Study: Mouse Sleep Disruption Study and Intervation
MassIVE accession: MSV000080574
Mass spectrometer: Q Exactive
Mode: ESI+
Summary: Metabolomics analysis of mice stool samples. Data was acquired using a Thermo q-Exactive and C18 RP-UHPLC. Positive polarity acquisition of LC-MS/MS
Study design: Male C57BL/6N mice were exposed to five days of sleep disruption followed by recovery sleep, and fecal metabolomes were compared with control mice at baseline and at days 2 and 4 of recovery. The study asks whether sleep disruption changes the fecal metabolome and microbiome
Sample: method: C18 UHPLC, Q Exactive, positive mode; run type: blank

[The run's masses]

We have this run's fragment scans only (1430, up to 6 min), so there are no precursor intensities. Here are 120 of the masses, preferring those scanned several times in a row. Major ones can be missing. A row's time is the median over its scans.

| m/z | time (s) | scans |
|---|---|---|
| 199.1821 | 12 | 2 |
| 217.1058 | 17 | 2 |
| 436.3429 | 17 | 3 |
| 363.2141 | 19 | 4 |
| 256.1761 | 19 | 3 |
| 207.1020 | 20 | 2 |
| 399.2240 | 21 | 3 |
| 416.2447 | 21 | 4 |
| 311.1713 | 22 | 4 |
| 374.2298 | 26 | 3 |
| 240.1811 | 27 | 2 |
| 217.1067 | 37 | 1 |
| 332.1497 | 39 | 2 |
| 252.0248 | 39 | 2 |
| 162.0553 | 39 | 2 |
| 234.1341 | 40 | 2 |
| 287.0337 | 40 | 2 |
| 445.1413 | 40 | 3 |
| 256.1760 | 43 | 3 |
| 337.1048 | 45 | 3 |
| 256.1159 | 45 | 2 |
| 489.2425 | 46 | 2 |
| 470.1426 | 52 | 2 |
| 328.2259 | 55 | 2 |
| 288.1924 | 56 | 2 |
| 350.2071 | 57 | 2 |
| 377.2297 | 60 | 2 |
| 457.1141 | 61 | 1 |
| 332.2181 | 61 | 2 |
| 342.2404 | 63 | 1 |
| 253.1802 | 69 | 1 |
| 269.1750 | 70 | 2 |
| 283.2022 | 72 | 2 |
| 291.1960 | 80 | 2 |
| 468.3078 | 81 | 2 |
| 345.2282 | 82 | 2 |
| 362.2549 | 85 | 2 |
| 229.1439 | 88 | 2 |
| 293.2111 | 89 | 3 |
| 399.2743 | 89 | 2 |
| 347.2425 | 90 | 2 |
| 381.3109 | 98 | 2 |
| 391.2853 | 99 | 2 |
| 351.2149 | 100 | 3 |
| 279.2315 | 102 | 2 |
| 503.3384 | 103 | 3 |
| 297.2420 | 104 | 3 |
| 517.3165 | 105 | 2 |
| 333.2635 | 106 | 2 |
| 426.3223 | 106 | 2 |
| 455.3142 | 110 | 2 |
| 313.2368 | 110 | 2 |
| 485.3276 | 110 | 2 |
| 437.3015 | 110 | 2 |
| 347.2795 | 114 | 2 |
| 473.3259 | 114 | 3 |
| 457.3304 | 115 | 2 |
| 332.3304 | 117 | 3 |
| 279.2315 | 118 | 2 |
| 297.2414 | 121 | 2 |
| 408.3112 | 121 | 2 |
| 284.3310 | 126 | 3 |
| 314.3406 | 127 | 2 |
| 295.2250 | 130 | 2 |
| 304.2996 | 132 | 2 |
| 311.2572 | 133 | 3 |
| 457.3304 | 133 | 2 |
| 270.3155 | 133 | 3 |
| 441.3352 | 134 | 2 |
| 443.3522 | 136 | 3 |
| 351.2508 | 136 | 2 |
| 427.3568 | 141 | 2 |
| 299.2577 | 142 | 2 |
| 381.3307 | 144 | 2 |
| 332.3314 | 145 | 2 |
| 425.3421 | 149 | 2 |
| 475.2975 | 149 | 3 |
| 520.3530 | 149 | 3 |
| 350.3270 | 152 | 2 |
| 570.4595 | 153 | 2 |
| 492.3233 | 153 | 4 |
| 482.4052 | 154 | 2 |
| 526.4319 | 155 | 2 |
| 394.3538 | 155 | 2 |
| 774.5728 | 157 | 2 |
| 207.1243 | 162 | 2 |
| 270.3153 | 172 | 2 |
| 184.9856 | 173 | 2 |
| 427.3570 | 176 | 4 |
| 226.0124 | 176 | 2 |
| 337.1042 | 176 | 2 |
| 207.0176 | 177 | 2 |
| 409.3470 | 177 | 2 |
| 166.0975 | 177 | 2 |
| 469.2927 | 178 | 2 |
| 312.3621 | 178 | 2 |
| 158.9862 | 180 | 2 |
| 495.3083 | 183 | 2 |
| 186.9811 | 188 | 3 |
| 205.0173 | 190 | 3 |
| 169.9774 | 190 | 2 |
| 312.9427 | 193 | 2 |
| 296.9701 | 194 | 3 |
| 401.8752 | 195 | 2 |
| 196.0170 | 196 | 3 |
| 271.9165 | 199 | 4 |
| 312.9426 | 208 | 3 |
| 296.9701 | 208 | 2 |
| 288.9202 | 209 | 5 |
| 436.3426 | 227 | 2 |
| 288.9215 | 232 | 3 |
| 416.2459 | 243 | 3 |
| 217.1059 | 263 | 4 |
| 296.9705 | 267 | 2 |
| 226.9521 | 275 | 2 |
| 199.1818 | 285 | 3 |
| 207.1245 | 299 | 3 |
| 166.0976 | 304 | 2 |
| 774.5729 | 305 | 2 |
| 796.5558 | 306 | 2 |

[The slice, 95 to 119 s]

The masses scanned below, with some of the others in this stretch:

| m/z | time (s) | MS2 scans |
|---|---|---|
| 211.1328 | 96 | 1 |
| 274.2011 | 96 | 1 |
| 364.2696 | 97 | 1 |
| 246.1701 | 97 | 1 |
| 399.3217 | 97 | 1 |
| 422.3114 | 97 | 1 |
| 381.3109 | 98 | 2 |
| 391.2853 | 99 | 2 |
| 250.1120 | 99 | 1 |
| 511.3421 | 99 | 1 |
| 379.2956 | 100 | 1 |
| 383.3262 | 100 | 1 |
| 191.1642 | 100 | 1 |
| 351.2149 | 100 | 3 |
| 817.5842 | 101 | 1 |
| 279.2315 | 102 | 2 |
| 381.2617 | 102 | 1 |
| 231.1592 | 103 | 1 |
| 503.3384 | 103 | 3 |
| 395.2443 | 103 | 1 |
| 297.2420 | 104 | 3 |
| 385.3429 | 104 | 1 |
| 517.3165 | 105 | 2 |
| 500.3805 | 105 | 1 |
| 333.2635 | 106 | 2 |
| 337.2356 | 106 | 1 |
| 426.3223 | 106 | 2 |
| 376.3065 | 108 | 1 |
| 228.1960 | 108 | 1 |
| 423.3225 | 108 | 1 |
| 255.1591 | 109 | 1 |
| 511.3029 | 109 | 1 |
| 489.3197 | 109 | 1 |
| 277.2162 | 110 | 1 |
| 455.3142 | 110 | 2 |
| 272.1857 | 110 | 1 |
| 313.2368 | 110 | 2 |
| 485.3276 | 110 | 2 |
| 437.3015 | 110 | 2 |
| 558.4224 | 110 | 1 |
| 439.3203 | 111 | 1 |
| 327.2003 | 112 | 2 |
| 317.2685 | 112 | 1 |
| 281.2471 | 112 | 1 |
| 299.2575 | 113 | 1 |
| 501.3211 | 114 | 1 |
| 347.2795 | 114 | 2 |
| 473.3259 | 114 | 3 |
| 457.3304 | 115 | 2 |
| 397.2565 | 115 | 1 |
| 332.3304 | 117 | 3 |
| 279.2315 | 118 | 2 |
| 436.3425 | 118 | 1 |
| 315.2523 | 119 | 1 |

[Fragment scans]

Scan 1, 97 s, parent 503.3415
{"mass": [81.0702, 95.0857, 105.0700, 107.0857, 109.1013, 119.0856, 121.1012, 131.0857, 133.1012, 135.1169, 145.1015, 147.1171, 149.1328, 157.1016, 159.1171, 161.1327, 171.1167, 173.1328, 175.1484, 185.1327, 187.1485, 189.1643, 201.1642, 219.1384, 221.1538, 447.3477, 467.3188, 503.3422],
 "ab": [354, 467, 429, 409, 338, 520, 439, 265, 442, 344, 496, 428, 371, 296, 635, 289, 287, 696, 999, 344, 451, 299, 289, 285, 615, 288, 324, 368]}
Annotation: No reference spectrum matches. Formula candidates: C27H51O6S+ 0.08. Precursor loses 2 H2O to 467.3188. Small ions: 173.1328 C13H17+, 171.1167 C13H15+, 161.1327 C12H17+, 159.1171 C12H15+, 157.1016 C12H13+, 149.1328 C11H17+, 147.1171 C11H15+, 145.1015 C11H13+, 135.1169 C10H15+, 133.1012 C10H13+, 131.0857 C10H11+, 121.1012 C9H13+, 119.0856 C9H11+, 109.1013 C8H13+, 107.0857 C8H11+, 105.0700 C8H9+, 95.0857 C7H11+, 81.0702 C6H9+.

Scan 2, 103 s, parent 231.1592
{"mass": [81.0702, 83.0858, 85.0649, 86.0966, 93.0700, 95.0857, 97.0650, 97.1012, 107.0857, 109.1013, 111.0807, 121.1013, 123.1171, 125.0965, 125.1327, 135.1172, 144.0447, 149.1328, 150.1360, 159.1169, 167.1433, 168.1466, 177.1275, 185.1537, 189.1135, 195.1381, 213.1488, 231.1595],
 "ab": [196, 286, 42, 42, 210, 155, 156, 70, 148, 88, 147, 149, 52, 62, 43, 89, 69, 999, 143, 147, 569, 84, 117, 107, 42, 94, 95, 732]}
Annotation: Ion C12H23O4+, likely [M+H]+ of C12H22O4; structure open. Confidence 0.96.
Peaks: 81.0702 = C6H9+; 83.0858 = C6H11+; 85.0649 = C5H9O+; 93.0700 = C7H9+; 95.0857 = C7H11+; 97.0650 = C6H9O+; 97.1012 = C7H13+; 107.0857 = C8H11+; 109.1013 = C8H13+; 111.0807 = C7H11O+; 121.1013 = C9H13+; 123.1171 = C9H15+; 125.0965 = C8H13O+; 125.1327 = C9H17+; 135.1172 = C10H15+; 149.1328 = C11H17+; 159.1169 = C12H15+; 167.1433 = C11H19O+ loss of CH2O2 + H2O; 177.1275 = C12H17O+ loss of 3 H2O; 185.1537 = C11H21O2+ loss of CH2O2; 189.1135 = C9H17O4+ loss of C3H6; 195.1381 = C12H19O2+ loss of 2 H2O; 213.1488 = C12H21O3+ loss of H2O; 231.1595 = precursor
Possible structures for C12H22O4 [M+H]+ (probability): Dodecanedioic acid, O=C(O)CCCCCCCCCCC(=O)O: 0.39; other: 0.61

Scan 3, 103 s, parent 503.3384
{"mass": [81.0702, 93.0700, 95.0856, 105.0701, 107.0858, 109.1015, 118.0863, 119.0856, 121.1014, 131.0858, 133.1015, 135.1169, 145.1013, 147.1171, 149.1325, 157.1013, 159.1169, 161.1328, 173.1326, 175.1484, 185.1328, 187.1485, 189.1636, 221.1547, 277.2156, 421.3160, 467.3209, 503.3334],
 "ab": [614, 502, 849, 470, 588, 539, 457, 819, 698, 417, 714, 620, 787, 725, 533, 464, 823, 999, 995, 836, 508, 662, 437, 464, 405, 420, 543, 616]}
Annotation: Tentatively ilexgeninA, CC1CCC2(C(=O)O)CCC3(C)C(=CCC4C5(C)CCC(O)C(C)(C(=O)O)C5CCC43C)C2C1(C)O or a related isomer (C30H46O6, [M+H]+). Confidence 0.54. Class: Prenol lipids.
Peaks: 81.0702 = C6H9+; 93.0700 = C7H9+; 95.0856 = C7H11+; 105.0701 = C8H9+; 107.0858 = C8H11+; 109.1015 = C8H13+; 119.0856 = C9H11+; 121.1014 = C9H13+; 131.0858 = C10H11+; 133.1015 = C10H13+; 135.1169 = C10H15+; 145.1013 = C11H13+; 147.1171 = C11H15+; 149.1325 = C11H17+; 157.1013 = C12H13+; 159.1169 = C12H15+; 161.1328 = C12H17+; 173.1326 = C13H17+; 175.1484 = C13H19+; 185.1328 = C14H17+; 187.1485 = C14H19+; 189.1636 = C14H21+; 221.1547 = C14H21O2+; 277.2156 = C18H29O2+; 503.3334 = precursor

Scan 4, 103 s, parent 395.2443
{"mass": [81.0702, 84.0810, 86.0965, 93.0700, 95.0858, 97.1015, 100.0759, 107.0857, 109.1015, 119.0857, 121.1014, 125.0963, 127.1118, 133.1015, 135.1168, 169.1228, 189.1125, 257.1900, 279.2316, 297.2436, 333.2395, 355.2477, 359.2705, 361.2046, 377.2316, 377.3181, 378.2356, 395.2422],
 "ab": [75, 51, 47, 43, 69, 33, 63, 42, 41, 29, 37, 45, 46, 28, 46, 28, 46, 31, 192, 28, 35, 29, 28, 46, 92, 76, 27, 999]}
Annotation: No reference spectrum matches. No formula scored well. Small ions: 135.1168 C10H15+, 133.1015 C10H13+, 121.1014 C9H13+, 119.0857 C9H11+, 109.1015 C8H13+, 107.0857 C8H11+, 97.1015 C7H13+, 95.0858 C7H11+, 93.0700 C7H9+, 86.0965 C5H12N+, 84.0810 C5H10N+, 81.0702 C6H9+. Possible markers: 86.0965 (leucine or isoleucine immonium), 84.0810 (lysine or pipecolate immonium).

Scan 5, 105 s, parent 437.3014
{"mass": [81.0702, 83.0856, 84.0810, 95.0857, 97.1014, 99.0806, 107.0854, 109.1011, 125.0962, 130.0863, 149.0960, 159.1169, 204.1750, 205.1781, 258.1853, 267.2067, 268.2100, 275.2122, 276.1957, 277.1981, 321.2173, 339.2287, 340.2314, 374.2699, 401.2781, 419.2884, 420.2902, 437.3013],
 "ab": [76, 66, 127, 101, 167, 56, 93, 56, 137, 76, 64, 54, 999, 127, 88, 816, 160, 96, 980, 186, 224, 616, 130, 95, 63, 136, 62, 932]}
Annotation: Ion formula probably C24H41N2O5+. Confidence 0.64.
Peaks: 81.0702 = C6H9+; 83.0856 = C6H11+; 84.0810 = C5H10N+; 95.0857 = C7H11+; 97.1014 = C7H13+; 99.0806 = C6H11O+; 107.0854 = C8H11+; 109.1011 = C8H13+; 125.0962 = C8H13O+; 130.0863 = C6H12NO2+; 149.0960 = C10H13O+; 159.1169 = C12H15+; 204.1750 = C14H22N+; 258.1853 = C17H24NO+; 267.2067 = C15H27N2O2+; 275.2122 = C17H27N2O+; 276.1957 = C17H26NO2+; 321.2173 = C18H29N2O3+; 339.2287 = C18H31N2O4+ loss of C6H10O; 374.2699 = C23H36NO3+ loss of CH5NO2; 401.2781 = C24H37N2O3+ loss of 2 H2O; 419.2884 = C24H39N2O4+ loss of H2O; 437.3013 = precursor

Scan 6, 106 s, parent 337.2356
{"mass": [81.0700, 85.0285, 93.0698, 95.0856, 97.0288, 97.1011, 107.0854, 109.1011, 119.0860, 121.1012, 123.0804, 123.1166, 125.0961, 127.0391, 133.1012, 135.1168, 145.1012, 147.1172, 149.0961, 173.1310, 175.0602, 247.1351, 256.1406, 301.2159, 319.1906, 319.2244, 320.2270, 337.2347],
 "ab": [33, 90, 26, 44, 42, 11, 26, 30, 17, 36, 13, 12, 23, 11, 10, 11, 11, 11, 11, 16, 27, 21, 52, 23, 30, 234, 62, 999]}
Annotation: Ion formula probably C18H34NaO4+. Confidence 0.72.
Peaks: 81.0700 = C6H9+; 85.0285 = C4H5O2+; 93.0698 = C7H9+; 95.0856 = C7H11+; 97.0288 = C5H5O2+; 97.1011 = C7H13+; 107.0854 = C8H11+; 109.1011 = C8H13+; 119.0860 = C9H11+; 121.1012 = C9H13+; 123.0804 = C8H11O+; 123.1166 = C9H15+; 125.0961 = C8H13O+; 127.0391 = C6H7O3+; 133.1012 = C10H13+; 135.1168 = C10H15+; 145.1012 = C11H13+; 147.1172 = C11H15+; 149.0961 = C10H13O+; 319.2244 = C18H32NaO3+ loss of H2O; 337.2347 = precursor

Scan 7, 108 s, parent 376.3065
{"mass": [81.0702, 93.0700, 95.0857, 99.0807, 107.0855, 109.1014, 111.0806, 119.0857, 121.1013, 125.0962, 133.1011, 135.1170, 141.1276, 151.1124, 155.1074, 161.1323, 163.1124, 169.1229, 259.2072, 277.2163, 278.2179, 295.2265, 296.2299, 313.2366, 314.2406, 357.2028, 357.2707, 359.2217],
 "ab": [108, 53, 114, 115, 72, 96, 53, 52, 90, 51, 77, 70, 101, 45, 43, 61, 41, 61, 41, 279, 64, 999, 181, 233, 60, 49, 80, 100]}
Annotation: Ion C20H42NO5+, likely [M+NH4]+ of C20H38O5; structure open. Confidence 0.93. Class: Fatty Acyls.
Peaks: 81.0702 = C6H9+; 93.0700 = C7H9+; 95.0857 = C7H11+; 99.0807 = C6H11O+; 107.0855 = C8H11+; 109.1014 = C8H13+; 111.0806 = C7H11O+; 119.0857 = C9H11+; 121.1013 = C9H13+; 125.0962 = C8H13O+; 133.1011 = C10H13+; 135.1170 = C10H15+; 141.1276 = C9H17O+; 151.1124 = C10H15O+; 155.1074 = C9H15O2+; 161.1323 = C12H17+; 163.1124 = C11H15O+; 169.1229 = C10H17O2+; 259.2072 = C18H27O+; 277.2163 = C18H29O2+; 295.2265 = C18H31O3+; 313.2366 = C18H33O4+

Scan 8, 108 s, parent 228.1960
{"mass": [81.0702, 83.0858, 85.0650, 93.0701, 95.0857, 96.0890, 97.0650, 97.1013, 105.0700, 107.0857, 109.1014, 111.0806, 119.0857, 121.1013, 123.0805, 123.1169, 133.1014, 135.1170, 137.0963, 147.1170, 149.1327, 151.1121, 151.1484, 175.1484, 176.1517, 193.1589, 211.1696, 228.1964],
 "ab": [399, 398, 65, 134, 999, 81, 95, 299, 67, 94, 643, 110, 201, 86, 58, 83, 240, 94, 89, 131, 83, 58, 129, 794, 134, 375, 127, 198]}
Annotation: Composition C13H26NO2+; not identified further. Confidence 1.00. Class: Fatty Acyls.
Peaks: 81.0702 = C6H9+; 83.0858 = C6H11+; 85.0650 = C5H9O+; 93.0701 = C7H9+; 95.0857 = C7H11+; 97.0650 = C6H9O+; 97.1013 = C7H13+; 105.0700 = C8H9+; 107.0857 = C8H11+; 109.1014 = C8H13+; 111.0806 = C7H11O+; 119.0857 = C9H11+; 121.1013 = C9H13+; 123.0805 = C8H11O+; 123.1169 = C9H15+; 133.1014 = C10H13+; 135.1170 = C10H15+; 147.1170 = C11H15+; 149.1327 = C11H17+; 151.1121 = C10H15O+; 151.1484 = C11H19+ loss of C2H7NO2; 175.1484 = C13H19+ loss of 2 H2O + NH3; 193.1589 = C13H21O+ loss of H2O + NH3; 211.1696 = C13H23O2+ loss of NH3; 228.1964 = precursor

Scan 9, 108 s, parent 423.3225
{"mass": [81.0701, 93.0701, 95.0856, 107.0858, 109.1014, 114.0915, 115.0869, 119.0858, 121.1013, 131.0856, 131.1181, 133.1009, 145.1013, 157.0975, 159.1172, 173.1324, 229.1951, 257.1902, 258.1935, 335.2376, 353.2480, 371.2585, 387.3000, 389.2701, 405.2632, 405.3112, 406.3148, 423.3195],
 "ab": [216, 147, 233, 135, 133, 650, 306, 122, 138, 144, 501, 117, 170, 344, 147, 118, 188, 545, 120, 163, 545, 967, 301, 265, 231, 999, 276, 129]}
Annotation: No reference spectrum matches. Formula candidates: C24H43N2O4+ 0.84. If right, neutral C24H42N2O4, [M+H]+. If C24H43N2O4+: assigned product ions: 405.3112 C24H41N2O3+, 387.3000 C24H39N2O2+, 229.1951 C17H25+, 173.1324 C13H17+, 159.1172 C12H15+, 157.0975 C7H13N2O2+, 145.1013 C11H13+, 133.1009 C10H13+, 131.1181 C6H15N2O+, 131.0856 C10H11+, 121.1013 C9H13+, 119.0858 C9H11+, 115.0869 C5H11N2O+, 114.0915 C6H12NO+, 109.1014 C8H13+, 107.0858 C8H11+, 95.0856 C7H11+, 93.0701 C7H9+, 81.0701 C6H9+. Precursor loses H2O to 405.3112.

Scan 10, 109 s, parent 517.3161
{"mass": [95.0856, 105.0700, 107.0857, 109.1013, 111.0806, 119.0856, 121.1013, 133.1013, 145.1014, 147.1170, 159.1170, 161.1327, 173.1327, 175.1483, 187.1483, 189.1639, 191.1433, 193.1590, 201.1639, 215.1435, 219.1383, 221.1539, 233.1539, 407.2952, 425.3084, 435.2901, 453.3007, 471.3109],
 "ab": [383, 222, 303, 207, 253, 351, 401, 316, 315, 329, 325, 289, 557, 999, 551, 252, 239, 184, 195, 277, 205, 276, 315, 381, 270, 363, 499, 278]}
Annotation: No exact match. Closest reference: ilexgeninA, CC1CCC2(C(=O)O)CCC3(C)C(=CCC4C5(C)CCC(O)C(C)(C(=O)O)C5CCC43C)C2C1(C)O ([M+H]+ 503.3367), shifted by +13.9793 (+O -H2). That gives C30H44O7 ([M+H]+). Suggests CH2 oxidized to a carbonyl. The formula is firmer than the structure.
Peaks: 95.0856 = C7H11+; 105.0700 = C8H9+; 107.0857 = C8H11+; 109.1013 = C8H13+; 119.0856 = C9H11+; 121.1013 = C9H13+; 133.1013 = C10H13+; 145.1014 = C11H13+; 147.1170 = C11H15+; 159.1170 = C12H15+; 161.1327 = C12H17+; 173.1327 = C13H17+; 175.1483 = C13H19+; 187.1483 = C14H19+; 189.1639 = C14H21+; 191.1433 = C13H19O+; 193.1590 = C13H21O+; 201.1639 = C15H21+; 215.1435 = C15H19O+; 219.1383 = C14H19O2+; 221.1539 = C14H21O2+; 233.1539 = C15H21O2+; 407.2952 = C28H39O2+; 435.2901 = C29H39O3+; 453.3007 = C29H41O4+ loss of CH2O2 + H2O

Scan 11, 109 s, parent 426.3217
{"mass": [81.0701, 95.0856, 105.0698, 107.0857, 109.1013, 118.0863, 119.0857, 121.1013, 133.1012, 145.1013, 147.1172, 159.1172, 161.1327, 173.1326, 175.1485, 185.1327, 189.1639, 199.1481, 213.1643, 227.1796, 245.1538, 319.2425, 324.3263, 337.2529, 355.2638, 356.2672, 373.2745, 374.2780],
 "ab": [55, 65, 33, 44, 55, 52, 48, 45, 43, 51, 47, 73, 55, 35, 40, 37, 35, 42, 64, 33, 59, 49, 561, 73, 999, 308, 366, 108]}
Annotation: Composition C24H44NO5+; not identified further. Confidence 1.00. Class: Steroids and steroid derivatives.
Peaks: 81.0701 = C6H9+; 95.0856 = C7H11+; 107.0857 = C8H11+; 109.1013 = C8H13+; 119.0857 = C9H11+; 121.1013 = C9H13+; 133.1012 = C10H13+; 145.1013 = C11H13+; 147.1172 = C11H15+; 159.1172 = C12H15+; 161.1327 = C12H17+; 199.1481 = C15H19+; 213.1643 = C16H21+; 324.3263 = C21H42NO+; 337.2529 = C24H33O+; 355.2638 = C24H35O2+; 373.2745 = C24H37O3+ loss of 2 H2O + NH3

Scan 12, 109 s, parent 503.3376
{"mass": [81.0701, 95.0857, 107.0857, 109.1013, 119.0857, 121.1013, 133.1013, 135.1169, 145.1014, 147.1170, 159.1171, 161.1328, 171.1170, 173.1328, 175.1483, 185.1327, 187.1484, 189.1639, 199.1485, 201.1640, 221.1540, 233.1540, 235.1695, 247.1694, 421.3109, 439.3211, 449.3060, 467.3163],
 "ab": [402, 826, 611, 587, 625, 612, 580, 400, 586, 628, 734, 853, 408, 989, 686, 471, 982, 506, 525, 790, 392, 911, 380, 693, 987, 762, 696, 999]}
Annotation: Ion C30H47O6+, likely [M+H]+ of C30H46O6; structure open. Confidence 0.76.
Peaks: 81.0701 = C6H9+; 95.0857 = C7H11+; 107.0857 = C8H11+; 109.1013 = C8H13+; 119.0857 = C9H11+; 121.1013 = C9H13+; 133.1013 = C10H13+; 135.1169 = C10H15+; 145.1014 = C11H13+; 147.1170 = C11H15+; 159.1171 = C12H15+; 161.1328 = C12H17+; 171.1170 = C13H15+; 173.1328 = C13H17+; 175.1483 = C13H19+; 185.1327 = C14H17+; 187.1484 = C14H19+; 189.1639 = C14H21+; 199.1485 = C15H19+; 201.1640 = C15H21+; 221.1540 = C14H21O2+; 233.1540 = C15H21O2+; 235.1695 = C15H23O2+; 247.1694 = C16H23O2+; 421.3109 = C29H41O2+; 439.3211 = C29H43O3+ loss of CH2O2 + H2O; 449.3060 = C30H41O3+ loss of 3 H2O; 467.3163 = C30H43O4+ loss of 2 H2O

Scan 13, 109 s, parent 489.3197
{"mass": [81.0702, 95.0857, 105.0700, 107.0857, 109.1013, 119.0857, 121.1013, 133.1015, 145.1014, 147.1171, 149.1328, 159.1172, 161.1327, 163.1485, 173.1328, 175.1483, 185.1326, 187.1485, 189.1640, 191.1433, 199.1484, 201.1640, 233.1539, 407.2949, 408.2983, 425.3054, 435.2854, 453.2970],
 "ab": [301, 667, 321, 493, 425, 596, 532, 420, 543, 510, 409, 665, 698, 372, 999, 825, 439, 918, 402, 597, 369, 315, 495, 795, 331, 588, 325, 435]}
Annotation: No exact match. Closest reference: a known compound, CC1CCC2(C(=O)O)CCC3(C)C(=CCC4C5(C)C(O)C(O)C(O)C(C)(C)C5CCC43C)C2C1(C)O ([M+H]+ 505.3524), shifted by -16.0313 (-CH4). So [M+H]+ of C29H44O6. The link is tentative.
Peaks: 95.0857 = C7H11+; 105.0700 = C8H9+; 107.0857 = C8H11+; 119.0857 = C9H11+; 121.1013 = C9H13+; 133.1015 = C10H13+; 145.1014 = C11H13+; 147.1171 = C11H15+; 149.1328 = C11H17+; 159.1172 = C12H15+; 161.1327 = C12H17+; 163.1485 = C12H19+; 173.1328 = C13H17+; 175.1483 = C13H19+; 185.1326 = C14H17+; 187.1485 = C14H19+; 189.1640 = C14H21+; 191.1433 = C13H19O+; 199.1484 = C15H19+; 201.1640 = C15H21+; 407.2949 = C28H39O2+; 425.3054 = C28H41O3+ loss of CH2O2 + H2O

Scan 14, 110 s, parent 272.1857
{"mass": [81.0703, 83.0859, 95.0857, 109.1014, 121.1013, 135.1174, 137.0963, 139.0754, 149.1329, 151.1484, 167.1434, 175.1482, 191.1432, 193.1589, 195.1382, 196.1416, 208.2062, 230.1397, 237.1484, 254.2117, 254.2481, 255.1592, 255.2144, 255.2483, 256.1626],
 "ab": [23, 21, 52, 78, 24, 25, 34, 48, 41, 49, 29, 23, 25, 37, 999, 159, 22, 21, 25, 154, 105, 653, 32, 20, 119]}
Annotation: Ion C14H26NO4+, likely [M+NH4]+ of C14H22O4; structure open. Confidence 0.97.
Peaks: 95.0857 = C7H11+; 109.1014 = C8H13+; 139.0754 = C8H11O2+; 149.1329 = C11H17+; 151.1484 = C11H19+; 195.1382 = C12H19O2+ loss of C2H7NO2; 255.1592 = C14H23O4+ loss of NH3
Possible structures for C14H22O4 [M+NH4]+ (probability): CCC1(C(C)C)OC(=O)C(=C(C)OC(C)=O)C1C: 0.08; CC(C)(C)CC(C)(C)C1=CC(=O)OC1CC(=O)O: 0.06; CCC1(CC)OC(=O)C(=C(C)OC(C)=O)C1(C)C: 0.05; other: 0.81

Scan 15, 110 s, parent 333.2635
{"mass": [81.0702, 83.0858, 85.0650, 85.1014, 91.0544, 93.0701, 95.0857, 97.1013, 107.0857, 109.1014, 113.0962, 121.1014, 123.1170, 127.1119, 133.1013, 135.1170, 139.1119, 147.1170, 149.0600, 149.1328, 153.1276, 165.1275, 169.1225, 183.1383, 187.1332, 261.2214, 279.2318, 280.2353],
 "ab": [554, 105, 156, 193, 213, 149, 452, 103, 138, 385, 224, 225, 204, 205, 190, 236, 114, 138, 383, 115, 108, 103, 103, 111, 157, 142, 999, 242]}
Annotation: Ion C18H37O5+, likely [M+H]+ of C18H36O5; structure open. Confidence 0.99. Class: Fatty Acyls.
Peaks: 81.0702 = C6H9+; 83.0858 = C6H11+; 85.0650 = C5H9O+; 85.1014 = C6H13+; 91.0544 = C7H7+; 93.0701 = C7H9+; 95.0857 = C7H11+; 97.1013 = C7H13+; 107.0857 = C8H11+; 109.1014 = C8H13+; 113.0962 = C7H13O+; 121.1014 = C9H13+; 123.1170 = C9H15+; 127.1119 = C8H15O+; 133.1013 = C10H13+; 135.1170 = C10H15+; 139.1119 = C9H15O+; 147.1170 = C11H15+; 149.1328 = C11H17+; 153.1276 = C10H17O+; 165.1275 = C11H17O+; 169.1225 = C10H17O2+; 183.1383 = C11H19O2+; 187.1332 = C10H19O3+; 261.2214 = C18H29O+; 279.2318 = C18H31O2+ loss of 3 H2O
Possible structures for C18H36O5 [M+H]+ (probability): 9,11,12-trihydroxyoctadecanoic acid, CCCCCCC(O)C(O)CC(O)CCCCCCCC(=O)O: 0.09; 10,11,12-trihydroxyoctadecanoic acid, CCCCCCC(O)C(O)C(O)CCCCCCCCC(=O)O: 0.06; 9,10,12-trihydroxyoctadecanoic acid, CCCCCCC(O)CC(O)C(O)CCCCCCCC(=O)O: 0.05; other: 0.80

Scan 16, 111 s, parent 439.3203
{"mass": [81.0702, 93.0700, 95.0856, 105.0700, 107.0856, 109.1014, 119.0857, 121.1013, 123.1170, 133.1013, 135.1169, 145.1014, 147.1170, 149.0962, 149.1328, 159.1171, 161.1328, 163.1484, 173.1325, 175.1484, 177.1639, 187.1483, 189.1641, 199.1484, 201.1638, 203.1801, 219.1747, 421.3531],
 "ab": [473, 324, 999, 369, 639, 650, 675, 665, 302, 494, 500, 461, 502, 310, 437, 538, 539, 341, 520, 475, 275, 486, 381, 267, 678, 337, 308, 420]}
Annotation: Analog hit: 3-Hydroxy-11-ursen-28,13-olide | CC1CCC23CCC4(C)C5(C)CCC6C(C)(C)C(O)CCC6(C)C5C=CC4(OC2=O)C3C1C | [M+H-H2O]+ | delta +1.9793 | +O -CH2. That gives C29H43O3+. The formula is firmer than the structure.
Peaks: 81.0702 = C6H9+; 93.0700 = C7H9+; 95.0856 = C7H11+; 105.0700 = C8H9+; 107.0856 = C8H11+; 109.1014 = C8H13+; 119.0857 = C9H11+; 121.1013 = C9H13+; 123.1170 = C9H15+; 133.1013 = C10H13+; 135.1169 = C10H15+; 145.1014 = C11H13+; 147.1170 = C11H15+; 149.0962 = C10H13O+; 149.1328 = C11H17+; 159.1171 = C12H15+; 161.1328 = C12H17+; 163.1484 = C12H19+; 173.1325 = C13H17+; 175.1484 = C13H19+; 177.1639 = C13H21+; 187.1483 = C14H19+; 189.1641 = C14H21+; 199.1484 = C15H19+; 201.1638 = C15H21+; 203.1801 = C15H23+

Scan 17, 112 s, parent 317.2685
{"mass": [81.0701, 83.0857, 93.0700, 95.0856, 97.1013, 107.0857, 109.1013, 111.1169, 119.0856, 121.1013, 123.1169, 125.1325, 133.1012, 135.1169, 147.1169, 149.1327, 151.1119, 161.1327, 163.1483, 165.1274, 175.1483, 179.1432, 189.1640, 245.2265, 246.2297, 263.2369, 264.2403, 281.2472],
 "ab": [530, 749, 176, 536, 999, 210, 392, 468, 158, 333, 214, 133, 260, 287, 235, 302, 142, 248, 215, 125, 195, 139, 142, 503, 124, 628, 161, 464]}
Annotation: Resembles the [M+H]+ spectrum of 8-hydroxy-8-(3-octyloxiran-2-yl)octanoic acid (CCCCCCCCC1OC1C(O)CCCCCCC(=O)O, m/z 315.2530); the precursor differs by +H2. Formula C18H36O4, [M+H]+. Suggests two more hydrogens (a reduced form). The link is tentative.
Peaks: 81.0701 = C6H9+; 83.0857 = C6H11+; 93.0700 = C7H9+; 95.0856 = C7H11+; 97.1013 = C7H13+; 107.0857 = C8H11+; 109.1013 = C8H13+; 111.1169 = C8H15+; 119.0856 = C9H11+; 121.1013 = C9H13+; 123.1169 = C9H15+; 125.1325 = C9H17+; 133.1012 = C10H13+; 135.1169 = C10H15+; 147.1169 = C11H15+; 149.1327 = C11H17+; 151.1119 = C10H15O+; 161.1327 = C12H17+; 163.1483 = C12H19+; 165.1274 = C11H17O+; 245.2265 = C18H29+; 263.2369 = C18H31O+ loss of 3 H2O; 281.2472 = C18H33O2+ loss of 2 H2O

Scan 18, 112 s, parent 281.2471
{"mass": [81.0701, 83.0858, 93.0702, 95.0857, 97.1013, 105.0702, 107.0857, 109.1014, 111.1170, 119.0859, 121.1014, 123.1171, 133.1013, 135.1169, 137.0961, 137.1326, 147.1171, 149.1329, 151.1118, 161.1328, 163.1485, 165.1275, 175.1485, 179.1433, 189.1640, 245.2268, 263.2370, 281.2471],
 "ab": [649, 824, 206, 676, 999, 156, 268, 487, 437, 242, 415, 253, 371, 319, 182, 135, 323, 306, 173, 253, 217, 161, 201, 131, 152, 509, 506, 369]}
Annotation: Elutes with scan 17, and the two masses fit one molecule, C18H36O4, as [M+H]+ there and [M+H-2H2O]+ here. The ion is then C18H33O2+.
Peaks: 81.0701 = C6H9+; 83.0858 = C6H11+; 93.0702 = C7H9+; 95.0857 = C7H11+; 97.1013 = C7H13+; 105.0702 = C8H9+; 107.0857 = C8H11+; 109.1014 = C8H13+; 111.1170 = C8H15+; 119.0859 = C9H11+; 121.1014 = C9H13+; 123.1171 = C9H15+; 133.1013 = C10H13+; 135.1169 = C10H15+; 137.0961 = C9H13O+; 137.1326 = C10H17+; 147.1171 = C11H15+; 149.1329 = C11H17+; 151.1118 = C10H15O+; 163.1485 = C12H19+; 165.1275 = C11H17O+; 179.1433 = C12H19O+; 245.2268 = C18H29+ loss of 2 H2O; 263.2370 = C18H31O+ loss of H2O; 281.2471 = precursor

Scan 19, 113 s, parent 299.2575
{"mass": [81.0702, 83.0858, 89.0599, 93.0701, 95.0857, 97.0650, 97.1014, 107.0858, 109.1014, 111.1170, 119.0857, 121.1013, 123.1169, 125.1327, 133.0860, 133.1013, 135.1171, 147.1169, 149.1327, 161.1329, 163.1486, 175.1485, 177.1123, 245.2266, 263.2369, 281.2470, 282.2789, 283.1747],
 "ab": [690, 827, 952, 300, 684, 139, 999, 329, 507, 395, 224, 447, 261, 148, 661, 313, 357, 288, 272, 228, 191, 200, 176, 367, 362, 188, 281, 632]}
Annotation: Elutes with scan 17, and the two masses fit one molecule, C18H36O4, as [M+H]+ there and [M+H-H2O]+ here. That would make the ion C18H35O3+.
Peaks: 81.0702 = C6H9+; 83.0858 = C6H11+; 93.0701 = C7H9+; 95.0857 = C7H11+; 97.0650 = C6H9O+; 97.1014 = C7H13+; 107.0858 = C8H11+; 109.1014 = C8H13+; 111.1170 = C8H15+; 119.0857 = C9H11+; 121.1013 = C9H13+; 123.1169 = C9H15+; 125.1327 = C9H17+; 133.1013 = C10H13+; 135.1171 = C10H15+; 147.1169 = C11H15+; 149.1327 = C11H17+; 161.1329 = C12H17+; 163.1486 = C12H19+; 245.2266 = C18H29+ loss of 3 H2O; 263.2369 = C18H31O+ loss of 2 H2O; 281.2470 = C18H33O2+ loss of H2O
Possible structures for C18H34O3 [M+H]+ (probability): FA 18:1+1O, CCCCCCCCC1OC1CCCCCCCC(=O)O: 0.30; 10-Oxooctadecanoic acid, CCCCCCCCC(=O)CCCCCCCCC(=O)O: 0.05; 12-Oxooctadecanoic acid, CCCCCCC(=O)CCCCCCCCCCC(=O)O: 0.04; other: 0.61

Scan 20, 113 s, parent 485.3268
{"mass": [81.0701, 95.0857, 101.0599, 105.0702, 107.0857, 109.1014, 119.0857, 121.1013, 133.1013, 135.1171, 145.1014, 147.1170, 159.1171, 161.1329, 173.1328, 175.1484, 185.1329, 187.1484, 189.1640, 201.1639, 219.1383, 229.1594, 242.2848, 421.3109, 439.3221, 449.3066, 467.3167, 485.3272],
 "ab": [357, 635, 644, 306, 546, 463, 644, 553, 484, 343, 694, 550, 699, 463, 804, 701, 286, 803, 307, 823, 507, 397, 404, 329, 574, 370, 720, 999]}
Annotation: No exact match. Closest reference: Asiatic Acid, CC1CCC2(C(=O)O)CCC3(C)C(=CCC4C5(C)CC(O)C(O)C(C)(CO)C5CCC43C)C2C1C ([M+H-H2O]+ 471.3469), shifted by +13.9793 (+O -H2). That gives C30H45O5+. Suggests CH2 oxidized to a carbonyl. The link is tentative.
Peaks: 81.0701 = C6H9+; 95.0857 = C7H11+; 105.0702 = C8H9+; 107.0857 = C8H11+; 109.1014 = C8H13+; 119.0857 = C9H11+; 121.1013 = C9H13+; 133.1013 = C10H13+; 135.1171 = C10H15+; 145.1014 = C11H13+; 147.1170 = C11H15+; 159.1171 = C12H15+; 161.1329 = C12H17+; 173.1328 = C13H17+; 175.1484 = C13H19+; 187.1484 = C14H19+; 189.1640 = C14H21+; 201.1639 = C15H21+; 219.1383 = C14H19O2+; 229.1594 = C16H21O+; 421.3109 = C29H41O2+ loss of CH2O2 + H2O; 439.3221 = C29H43O3+ loss of CH2O2; 449.3066 = C30H41O3+ loss of 2 H2O; 467.3167 = C30H43O4+ loss of H2O; 485.3272 = precursor

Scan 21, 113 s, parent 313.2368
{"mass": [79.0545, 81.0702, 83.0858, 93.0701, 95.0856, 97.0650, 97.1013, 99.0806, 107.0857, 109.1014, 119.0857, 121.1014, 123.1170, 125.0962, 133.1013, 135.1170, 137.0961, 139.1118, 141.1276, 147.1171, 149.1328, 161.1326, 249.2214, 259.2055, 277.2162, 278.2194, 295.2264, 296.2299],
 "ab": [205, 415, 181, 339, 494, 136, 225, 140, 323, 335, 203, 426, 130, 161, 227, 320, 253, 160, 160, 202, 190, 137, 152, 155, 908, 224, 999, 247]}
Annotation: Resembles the [M+H-H2O]+ spectrum of FA 18:2;O3 (m/z 311.2217); the precursor differs by +H2. Ion formula C18H33O4+. Reads as two more hydrogens (a reduced form). Treat the relationship as a lead only.
Peaks: 79.0545 = C6H7+; 81.0702 = C6H9+; 83.0858 = C6H11+; 93.0701 = C7H9+; 95.0856 = C7H11+; 97.0650 = C6H9O+; 97.1013 = C7H13+; 99.0806 = C6H11O+; 107.0857 = C8H11+; 109.1014 = C8H13+; 119.0857 = C9H11+; 121.1014 = C9H13+; 123.1170 = C9H15+; 125.0962 = C8H13O+; 133.1013 = C10H13+; 135.1170 = C10H15+; 137.0961 = C9H13O+; 139.1118 = C9H15O+; 147.1171 = C11H15+; 149.1328 = C11H17+; 161.1326 = C12H17+; 259.2055 = C18H27O+ loss of 3 H2O; 277.2162 = C18H29O2+ loss of 2 H2O; 295.2264 = C18H31O3+ loss of H2O

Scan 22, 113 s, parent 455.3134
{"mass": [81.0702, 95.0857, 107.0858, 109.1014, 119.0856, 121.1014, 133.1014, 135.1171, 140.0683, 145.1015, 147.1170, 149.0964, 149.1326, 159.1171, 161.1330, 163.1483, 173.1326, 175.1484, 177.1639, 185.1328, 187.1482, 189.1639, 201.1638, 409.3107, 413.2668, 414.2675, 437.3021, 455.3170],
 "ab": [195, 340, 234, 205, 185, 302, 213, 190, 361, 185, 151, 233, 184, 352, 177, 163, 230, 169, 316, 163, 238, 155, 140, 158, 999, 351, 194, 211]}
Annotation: Ion formula probably C29H43O4+. Confidence 0.66.
Peaks: 81.0702 = C6H9+; 95.0857 = C7H11+; 107.0858 = C8H11+; 109.1014 = C8H13+; 119.0856 = C9H11+; 121.1014 = C9H13+; 133.1014 = C10H13+; 135.1171 = C10H15+; 145.1015 = C11H13+; 147.1170 = C11H15+; 149.0964 = C10H13O+; 149.1326 = C11H17+; 159.1171 = C12H15+; 161.1330 = C12H17+; 163.1483 = C12H19+; 173.1326 = C13H17+; 175.1484 = C13H19+; 177.1639 = C13H21+; 185.1328 = C14H17+; 187.1482 = C14H19+; 189.1639 = C14H21+; 201.1638 = C15H21+; 409.3107 = C28H41O2+ loss of CH2O2; 413.2668 = C26H37O4+ loss of C3H6; 455.3170 = precursor

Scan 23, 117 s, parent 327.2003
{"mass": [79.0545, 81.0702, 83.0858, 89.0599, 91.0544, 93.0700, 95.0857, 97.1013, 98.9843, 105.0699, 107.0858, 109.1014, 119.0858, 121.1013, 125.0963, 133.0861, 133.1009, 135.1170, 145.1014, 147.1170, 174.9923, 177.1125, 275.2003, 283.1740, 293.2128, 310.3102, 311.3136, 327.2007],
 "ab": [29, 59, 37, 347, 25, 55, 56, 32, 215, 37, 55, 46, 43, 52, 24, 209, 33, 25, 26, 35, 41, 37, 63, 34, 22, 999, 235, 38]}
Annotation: Ion formula probably C14H31O8+. Much of the strong signal is not assigned to this ion.

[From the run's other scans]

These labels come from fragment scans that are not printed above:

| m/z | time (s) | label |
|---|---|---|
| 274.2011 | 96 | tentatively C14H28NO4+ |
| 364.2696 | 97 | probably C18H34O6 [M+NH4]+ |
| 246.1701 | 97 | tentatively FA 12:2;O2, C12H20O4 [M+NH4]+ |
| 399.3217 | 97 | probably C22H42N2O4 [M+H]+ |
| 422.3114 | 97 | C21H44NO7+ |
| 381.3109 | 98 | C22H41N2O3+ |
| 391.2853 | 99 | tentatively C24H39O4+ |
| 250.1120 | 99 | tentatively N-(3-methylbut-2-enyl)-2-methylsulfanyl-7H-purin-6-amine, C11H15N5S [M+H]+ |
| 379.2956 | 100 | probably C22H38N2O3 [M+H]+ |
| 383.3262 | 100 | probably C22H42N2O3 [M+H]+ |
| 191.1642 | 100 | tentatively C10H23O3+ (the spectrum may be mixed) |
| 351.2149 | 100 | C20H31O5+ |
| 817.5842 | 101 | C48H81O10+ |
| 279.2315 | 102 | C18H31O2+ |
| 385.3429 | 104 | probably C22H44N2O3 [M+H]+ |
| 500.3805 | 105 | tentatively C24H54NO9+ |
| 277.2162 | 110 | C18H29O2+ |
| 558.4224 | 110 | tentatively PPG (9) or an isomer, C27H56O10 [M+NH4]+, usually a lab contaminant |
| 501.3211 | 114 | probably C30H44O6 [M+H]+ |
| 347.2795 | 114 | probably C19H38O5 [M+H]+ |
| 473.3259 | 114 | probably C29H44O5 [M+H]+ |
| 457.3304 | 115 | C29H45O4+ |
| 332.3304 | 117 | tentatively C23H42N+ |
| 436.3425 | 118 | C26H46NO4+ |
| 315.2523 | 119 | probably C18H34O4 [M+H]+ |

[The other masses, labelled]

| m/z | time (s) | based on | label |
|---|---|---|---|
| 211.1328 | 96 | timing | probably [M+H-H2O]+ of the molecule that gives 246.1701 (tentatively FA 12:2;O2) |
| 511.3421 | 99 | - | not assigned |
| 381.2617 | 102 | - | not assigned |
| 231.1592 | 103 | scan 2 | probably C12H22O4 [M+H]+ |
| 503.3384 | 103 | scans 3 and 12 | tentatively ilexgeninA or an isomer, C30H46O6 [M+H]+ |
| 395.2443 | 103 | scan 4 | not assigned |
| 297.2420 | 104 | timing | probably [M+H-2H2O]+ of the molecule that gives 333.2635 (C18H36O5) |
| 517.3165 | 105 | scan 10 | probably C30H44O7 [M+H]+ |
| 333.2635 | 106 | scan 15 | probably C18H36O5 [M+H]+ |
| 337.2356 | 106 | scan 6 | tentatively C18H34NaO4+ |
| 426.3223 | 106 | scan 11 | C24H44NO5+ |
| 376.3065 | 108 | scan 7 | probably C20H38O5 [M+NH4]+ |
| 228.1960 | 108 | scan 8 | C13H26NO2+ |
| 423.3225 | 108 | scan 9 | not assigned |
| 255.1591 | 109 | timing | probably [M+H]+ of the molecule that gives 272.1857 (C14H22O4) |
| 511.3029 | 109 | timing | probably [M+Na]+ of the molecule that gives 489.3197 (C29H44O6) |
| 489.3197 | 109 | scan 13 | probably C29H44O6 [M+H]+ |
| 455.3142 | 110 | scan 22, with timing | probably [M+H-H2O]+ of the molecule that gives 473.3259 (C29H44O5) |
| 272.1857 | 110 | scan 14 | probably C14H22O4 [M+NH4]+ |
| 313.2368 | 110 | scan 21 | C18H33O4+ |
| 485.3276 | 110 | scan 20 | C30H45O5+ |
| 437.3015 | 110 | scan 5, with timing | tentatively C24H41N2O5+, though it may just be [M+H-2H2O]+ of the molecule that gives 473.3259 (C29H44O5) |
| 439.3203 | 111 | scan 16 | C29H43O3+ |
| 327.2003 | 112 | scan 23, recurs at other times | tentatively C14H31O8+ (the spectrum may be mixed) (perhaps background, or a peak's tail) |
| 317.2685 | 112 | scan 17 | probably C18H36O4 [M+H]+ |
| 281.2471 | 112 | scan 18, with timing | probably [M+H-2H2O]+ of the molecule that gives 317.2685 (C18H36O4) |
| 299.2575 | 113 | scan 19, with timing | probably [M+H-H2O]+ of the molecule that gives 317.2685 (C18H36O4) |
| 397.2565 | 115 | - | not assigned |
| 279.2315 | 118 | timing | probably [M+H-2H2O]+ of the molecule that gives 315.2523 (C18H34O4) |

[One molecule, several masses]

- At 97 s, 2 masses probably come from one molecule, tentatively FA 12:2;O2 (C12H20O4): 246.1701 [M+NH4]+ and 211.1328 [M+H-H2O]+.
- At 106 s, 2 masses probably come from one molecule, C18H36O5: 333.2635 [M+H]+ and 297.2420 [M+H-2H2O]+.
- At 109 s, 2 masses probably come from one molecule, C29H44O6: 489.3197 [M+H]+ and 511.3029 [M+Na]+.
- At 110 s, 2 masses probably come from one molecule, C14H22O4: 272.1857 [M+NH4]+ and 255.1591 [M+H]+.
- At 112 s, 3 masses probably come from one molecule, C18H36O4: 317.2685 [M+H]+, 299.2575 [M+H-H2O]+ and 281.2471 [M+H-2H2O]+.
- At 114 s, 2 masses probably come from one molecule, C29H44O5: 473.3259 [M+H]+ and 455.3142 [M+H-H2O]+.
- At 119 s, 2 masses probably come from one molecule, C18H34O4: 315.2523 [M+H]+ and 279.2315 [M+H-2H2O]+.